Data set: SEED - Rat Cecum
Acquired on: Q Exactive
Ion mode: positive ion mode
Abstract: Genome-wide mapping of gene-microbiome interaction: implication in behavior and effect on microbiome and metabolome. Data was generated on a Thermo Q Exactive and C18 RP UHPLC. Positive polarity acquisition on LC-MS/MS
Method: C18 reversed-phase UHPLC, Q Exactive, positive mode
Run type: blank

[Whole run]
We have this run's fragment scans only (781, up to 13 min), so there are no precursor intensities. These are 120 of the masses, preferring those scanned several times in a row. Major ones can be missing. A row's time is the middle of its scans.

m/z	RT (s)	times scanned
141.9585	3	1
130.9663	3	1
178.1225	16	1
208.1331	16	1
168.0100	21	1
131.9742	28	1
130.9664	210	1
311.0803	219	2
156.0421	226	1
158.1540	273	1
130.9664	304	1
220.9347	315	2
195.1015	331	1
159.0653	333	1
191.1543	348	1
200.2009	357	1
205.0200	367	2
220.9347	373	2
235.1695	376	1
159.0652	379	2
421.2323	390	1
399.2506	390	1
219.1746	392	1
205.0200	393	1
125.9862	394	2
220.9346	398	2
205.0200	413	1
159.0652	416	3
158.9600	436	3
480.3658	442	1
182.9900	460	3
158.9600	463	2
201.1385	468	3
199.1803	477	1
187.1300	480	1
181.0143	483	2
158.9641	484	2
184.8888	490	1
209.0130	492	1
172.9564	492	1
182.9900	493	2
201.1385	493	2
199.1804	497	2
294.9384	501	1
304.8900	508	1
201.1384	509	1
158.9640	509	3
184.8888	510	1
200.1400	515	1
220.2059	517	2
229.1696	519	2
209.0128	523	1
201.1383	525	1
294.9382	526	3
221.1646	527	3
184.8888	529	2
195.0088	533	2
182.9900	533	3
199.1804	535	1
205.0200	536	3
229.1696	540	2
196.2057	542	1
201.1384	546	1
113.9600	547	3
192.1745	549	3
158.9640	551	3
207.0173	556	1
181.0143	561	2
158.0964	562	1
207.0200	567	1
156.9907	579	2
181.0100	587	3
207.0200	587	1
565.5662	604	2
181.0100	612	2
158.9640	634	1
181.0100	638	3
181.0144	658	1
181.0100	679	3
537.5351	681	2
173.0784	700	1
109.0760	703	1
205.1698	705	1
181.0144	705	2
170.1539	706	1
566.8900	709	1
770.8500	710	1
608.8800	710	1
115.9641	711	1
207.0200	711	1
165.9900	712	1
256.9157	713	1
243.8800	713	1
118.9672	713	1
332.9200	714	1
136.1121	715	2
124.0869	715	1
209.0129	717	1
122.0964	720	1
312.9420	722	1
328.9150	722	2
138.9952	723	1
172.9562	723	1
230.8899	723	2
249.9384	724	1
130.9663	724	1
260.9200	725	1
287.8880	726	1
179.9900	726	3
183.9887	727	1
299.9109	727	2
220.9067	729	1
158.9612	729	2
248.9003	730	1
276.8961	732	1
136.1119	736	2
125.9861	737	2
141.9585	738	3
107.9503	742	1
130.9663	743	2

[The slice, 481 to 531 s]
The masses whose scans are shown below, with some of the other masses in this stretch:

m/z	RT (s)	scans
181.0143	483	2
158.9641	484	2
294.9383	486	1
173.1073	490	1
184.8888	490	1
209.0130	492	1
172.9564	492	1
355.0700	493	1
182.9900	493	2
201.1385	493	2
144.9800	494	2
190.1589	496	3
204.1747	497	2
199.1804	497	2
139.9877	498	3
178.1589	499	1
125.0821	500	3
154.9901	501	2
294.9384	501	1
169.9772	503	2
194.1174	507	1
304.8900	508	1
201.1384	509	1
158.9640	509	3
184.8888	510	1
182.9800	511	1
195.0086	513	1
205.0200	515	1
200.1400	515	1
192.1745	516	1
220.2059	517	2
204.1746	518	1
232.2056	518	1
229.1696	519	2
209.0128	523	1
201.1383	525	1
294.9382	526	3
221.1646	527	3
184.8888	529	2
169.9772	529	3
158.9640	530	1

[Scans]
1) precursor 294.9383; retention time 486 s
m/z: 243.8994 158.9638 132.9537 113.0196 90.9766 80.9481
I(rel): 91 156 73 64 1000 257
Reads as salt cluster ion.

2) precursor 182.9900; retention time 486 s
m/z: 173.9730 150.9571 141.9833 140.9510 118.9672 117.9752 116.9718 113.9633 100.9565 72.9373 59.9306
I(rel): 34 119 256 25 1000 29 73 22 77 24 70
Reads as inorganic or metal-containing ion.

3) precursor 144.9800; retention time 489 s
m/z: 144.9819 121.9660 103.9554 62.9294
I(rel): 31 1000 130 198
Reads as inorganic or metal-containing ion. A better scan would help confirm this.

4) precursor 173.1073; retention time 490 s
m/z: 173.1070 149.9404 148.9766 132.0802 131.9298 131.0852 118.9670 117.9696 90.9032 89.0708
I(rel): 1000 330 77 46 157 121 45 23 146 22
Reads as inorganic or metal-containing ion.

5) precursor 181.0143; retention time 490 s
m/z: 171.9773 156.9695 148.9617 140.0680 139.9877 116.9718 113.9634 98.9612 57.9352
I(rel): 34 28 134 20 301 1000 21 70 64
Reads as inorganic or metal-containing ion.

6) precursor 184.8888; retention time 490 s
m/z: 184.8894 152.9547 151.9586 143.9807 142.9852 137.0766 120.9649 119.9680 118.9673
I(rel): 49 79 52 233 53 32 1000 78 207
Reads as inorganic or metal-containing ion.

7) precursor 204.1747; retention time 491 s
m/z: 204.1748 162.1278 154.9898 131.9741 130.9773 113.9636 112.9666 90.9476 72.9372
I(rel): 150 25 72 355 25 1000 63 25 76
Best ion formula, uncertain: C14H22N+. This ion alone may not settle the call. Some main peaks are unassigned, so the spectrum may be mixed.

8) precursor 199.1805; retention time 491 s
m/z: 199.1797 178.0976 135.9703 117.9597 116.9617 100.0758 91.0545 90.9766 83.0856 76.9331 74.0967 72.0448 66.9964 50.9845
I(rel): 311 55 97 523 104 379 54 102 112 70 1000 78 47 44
C11H23N2O+; most likely C11H22N2O as [M+H]+. No structure assigned.
Peak formulas, by exact mass: 72.0448 C3H6NO+ | 74.0967 C4H12N+ | 83.0856 C6H11+ | 91.0545 C7H7+ | 100.0758 C5H10NO+ (C6H13N lost) | 199.1797 C11H23N2O+ (precursor)
Candidates for C11H22N2O [M+H]+, with the chance of each: 3-cyclohexyl-1,1-diethylurea, CCN(CC)C(=O)NC1CCCCC1 0.49 | none of these 0.51

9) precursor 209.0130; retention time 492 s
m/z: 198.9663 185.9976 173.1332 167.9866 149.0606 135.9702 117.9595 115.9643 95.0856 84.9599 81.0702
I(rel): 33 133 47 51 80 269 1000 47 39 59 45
Reads as inorganic or metal-containing ion.

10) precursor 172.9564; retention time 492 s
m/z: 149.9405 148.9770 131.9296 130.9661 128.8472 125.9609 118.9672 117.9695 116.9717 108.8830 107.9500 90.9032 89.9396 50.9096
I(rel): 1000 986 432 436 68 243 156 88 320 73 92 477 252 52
Reads as inorganic or metal-containing ion.

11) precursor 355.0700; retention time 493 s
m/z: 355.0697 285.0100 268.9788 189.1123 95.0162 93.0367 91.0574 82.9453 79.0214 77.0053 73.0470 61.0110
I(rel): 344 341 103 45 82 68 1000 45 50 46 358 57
Reads as siloxane background ion.

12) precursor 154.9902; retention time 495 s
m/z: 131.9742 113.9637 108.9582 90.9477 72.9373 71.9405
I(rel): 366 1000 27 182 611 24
Reads as inorganic or metal-containing ion.

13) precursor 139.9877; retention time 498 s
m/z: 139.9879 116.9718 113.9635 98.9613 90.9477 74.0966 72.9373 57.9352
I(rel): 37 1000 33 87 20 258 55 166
Reads as inorganic or metal-containing ion. A better scan would help confirm this.

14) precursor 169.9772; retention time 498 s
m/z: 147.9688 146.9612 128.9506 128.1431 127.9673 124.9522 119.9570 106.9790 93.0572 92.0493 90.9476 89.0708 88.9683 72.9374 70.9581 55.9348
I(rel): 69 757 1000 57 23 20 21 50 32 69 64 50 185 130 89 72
Reads as inorganic or metal-containing ion.

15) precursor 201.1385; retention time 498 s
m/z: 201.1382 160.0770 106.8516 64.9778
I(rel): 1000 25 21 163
Ion formula C13H17N2+; adduct and structure open. A better scan would help confirm this.

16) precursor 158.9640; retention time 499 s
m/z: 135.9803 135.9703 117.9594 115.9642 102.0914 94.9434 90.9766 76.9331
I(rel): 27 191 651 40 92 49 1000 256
Reads as salt cluster ion.

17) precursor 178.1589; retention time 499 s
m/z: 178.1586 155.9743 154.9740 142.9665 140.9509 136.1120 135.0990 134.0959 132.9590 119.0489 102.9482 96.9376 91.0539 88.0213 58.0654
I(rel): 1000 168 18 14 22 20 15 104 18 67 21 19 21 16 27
Best ion formula, uncertain: C12H20N+.

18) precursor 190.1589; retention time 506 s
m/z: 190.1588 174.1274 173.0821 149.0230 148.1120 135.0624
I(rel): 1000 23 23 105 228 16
C13H20N+; most likely C13H19N as [M+H]+. No structure assigned.
Peak formulas, by exact mass: 148.1120 C10H14N+ (C3H6 lost) | 174.1274 C12H16N+ (CH4 lost) | 190.1588 C13H20N+ (precursor)

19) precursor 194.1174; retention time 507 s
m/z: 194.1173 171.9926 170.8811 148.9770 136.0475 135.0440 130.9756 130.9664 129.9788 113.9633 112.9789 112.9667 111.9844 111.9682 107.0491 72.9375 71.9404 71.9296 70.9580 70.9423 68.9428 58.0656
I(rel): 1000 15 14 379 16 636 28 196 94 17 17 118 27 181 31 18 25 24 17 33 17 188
C11H16NO2+; most likely C11H16NO2 as [M]+. No structure assigned.

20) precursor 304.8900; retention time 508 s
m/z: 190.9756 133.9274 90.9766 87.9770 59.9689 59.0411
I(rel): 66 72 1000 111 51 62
Reads as inorganic or metal-containing ion.

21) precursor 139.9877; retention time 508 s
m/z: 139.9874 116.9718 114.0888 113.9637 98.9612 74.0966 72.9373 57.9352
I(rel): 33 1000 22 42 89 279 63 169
Reads as inorganic or metal-containing ion. A better scan would help confirm this.

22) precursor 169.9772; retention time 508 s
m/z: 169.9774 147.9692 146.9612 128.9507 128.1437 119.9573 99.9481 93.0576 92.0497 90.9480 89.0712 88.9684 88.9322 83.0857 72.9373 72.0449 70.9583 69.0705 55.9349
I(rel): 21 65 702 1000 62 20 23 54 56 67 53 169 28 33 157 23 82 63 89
Reads as inorganic or metal-containing ion.

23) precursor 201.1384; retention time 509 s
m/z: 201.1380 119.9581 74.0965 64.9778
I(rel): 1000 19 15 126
Best ion formula, uncertain: C13H17N2+. A better scan would help confirm this.

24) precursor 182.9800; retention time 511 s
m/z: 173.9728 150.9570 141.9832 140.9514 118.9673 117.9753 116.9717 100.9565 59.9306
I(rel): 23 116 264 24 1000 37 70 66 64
Reads as inorganic or metal-containing ion.

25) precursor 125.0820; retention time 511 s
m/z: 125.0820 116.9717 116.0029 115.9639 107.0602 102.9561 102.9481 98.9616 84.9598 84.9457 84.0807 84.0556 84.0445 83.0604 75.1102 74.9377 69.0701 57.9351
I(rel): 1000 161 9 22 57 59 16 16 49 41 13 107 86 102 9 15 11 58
No formula scored well. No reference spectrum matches.

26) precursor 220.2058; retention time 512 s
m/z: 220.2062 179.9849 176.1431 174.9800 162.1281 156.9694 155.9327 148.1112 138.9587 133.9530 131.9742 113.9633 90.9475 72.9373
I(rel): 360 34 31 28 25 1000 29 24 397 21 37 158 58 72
Reads as inorganic or metal-containing ion.

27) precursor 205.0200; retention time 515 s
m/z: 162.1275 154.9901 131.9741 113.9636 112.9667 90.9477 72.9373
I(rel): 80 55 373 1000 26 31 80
Reads as inorganic or metal-containing ion.

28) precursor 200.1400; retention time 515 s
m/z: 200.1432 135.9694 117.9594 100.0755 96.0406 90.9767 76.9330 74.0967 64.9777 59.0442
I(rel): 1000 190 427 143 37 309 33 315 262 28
No formula scored well. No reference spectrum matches.

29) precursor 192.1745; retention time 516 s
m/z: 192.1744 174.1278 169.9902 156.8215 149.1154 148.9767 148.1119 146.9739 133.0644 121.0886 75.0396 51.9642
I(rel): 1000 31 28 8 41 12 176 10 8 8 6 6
Ion formula C13H22N+; adduct and structure open. A better scan would help confirm this.
Peak formulas, by exact mass: 148.1119 C10H14N+ (C3H8 lost) | 192.1744 C13H22N+ (precursor)

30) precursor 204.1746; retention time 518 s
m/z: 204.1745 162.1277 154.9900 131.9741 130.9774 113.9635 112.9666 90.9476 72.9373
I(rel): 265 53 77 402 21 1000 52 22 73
Best ion formula, uncertain: C14H22N+. This spectrum alone may not be enough to confirm it. Some main peaks are unassigned, so the spectrum may be mixed.

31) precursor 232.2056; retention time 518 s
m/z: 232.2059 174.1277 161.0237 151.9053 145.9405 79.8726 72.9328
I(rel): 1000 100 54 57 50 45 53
Best ion formula, uncertain: C16H26N+.

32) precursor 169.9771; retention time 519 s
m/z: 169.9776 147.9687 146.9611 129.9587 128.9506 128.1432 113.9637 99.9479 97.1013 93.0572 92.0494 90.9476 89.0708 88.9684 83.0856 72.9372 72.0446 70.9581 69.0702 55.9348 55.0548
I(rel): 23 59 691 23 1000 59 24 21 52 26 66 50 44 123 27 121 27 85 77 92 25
Reads as inorganic or metal-containing ion.

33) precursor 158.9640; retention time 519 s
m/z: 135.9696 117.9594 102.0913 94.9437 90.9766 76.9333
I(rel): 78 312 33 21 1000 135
Reads as salt cluster ion.

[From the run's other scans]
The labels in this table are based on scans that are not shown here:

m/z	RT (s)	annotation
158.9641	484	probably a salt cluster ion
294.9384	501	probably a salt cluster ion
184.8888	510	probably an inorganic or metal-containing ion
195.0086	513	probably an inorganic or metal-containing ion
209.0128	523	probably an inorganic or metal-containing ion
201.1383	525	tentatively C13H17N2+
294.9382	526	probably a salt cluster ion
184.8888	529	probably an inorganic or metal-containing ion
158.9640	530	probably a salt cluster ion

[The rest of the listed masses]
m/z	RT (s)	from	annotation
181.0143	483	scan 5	probably an inorganic or metal-containing ion
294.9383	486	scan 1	probably a salt cluster ion
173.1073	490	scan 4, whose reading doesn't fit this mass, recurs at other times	unassigned (perhaps background, or a peak's tail)
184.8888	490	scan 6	probably an inorganic or metal-containing ion
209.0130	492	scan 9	probably an inorganic or metal-containing ion
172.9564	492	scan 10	probably an inorganic or metal-containing ion
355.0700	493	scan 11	probably a siloxane background ion
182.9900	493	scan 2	probably an inorganic or metal-containing ion
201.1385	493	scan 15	probably C13H17N2+
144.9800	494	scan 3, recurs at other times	probably an inorganic or metal-containing ion (perhaps background, or a peak's tail)
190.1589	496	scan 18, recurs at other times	probably C13H19N [M+H]+ (perhaps background, or a peak's tail)
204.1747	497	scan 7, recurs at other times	tentatively C14H22N+ (the spectrum may be mixed) (perhaps background, or a peak's tail)
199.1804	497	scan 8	probably C11H22N2O [M+H]+
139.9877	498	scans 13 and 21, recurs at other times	probably an inorganic or metal-containing ion (perhaps background, or a peak's tail)
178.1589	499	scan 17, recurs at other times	tentatively C12H20N+ (perhaps background, or a peak's tail)
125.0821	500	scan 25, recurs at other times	unassigned (perhaps background, or a peak's tail)
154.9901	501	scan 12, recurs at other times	probably an inorganic or metal-containing ion (perhaps background, or a peak's tail)
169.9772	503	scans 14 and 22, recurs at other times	probably an inorganic or metal-containing ion (perhaps background, or a peak's tail)
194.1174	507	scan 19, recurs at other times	probably C11H16NO2 [M]+ (perhaps background, or a peak's tail)
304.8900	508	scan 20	probably an inorganic or metal-containing ion
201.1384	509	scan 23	tentatively C13H17N2+
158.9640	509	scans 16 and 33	probably a salt cluster ion
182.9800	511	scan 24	probably an inorganic or metal-containing ion
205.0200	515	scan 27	probably an inorganic or metal-containing ion
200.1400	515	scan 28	unassigned
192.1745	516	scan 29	probably C13H22N+
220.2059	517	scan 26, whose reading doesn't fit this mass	unassigned
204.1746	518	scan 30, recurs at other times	tentatively C14H22N+ (the spectrum may be mixed) (perhaps background, or a peak's tail)
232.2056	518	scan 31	tentatively C16H26N+
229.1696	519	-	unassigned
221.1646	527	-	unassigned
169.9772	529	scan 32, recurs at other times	probably an inorganic or metal-containing ion (perhaps background, or a peak's tail)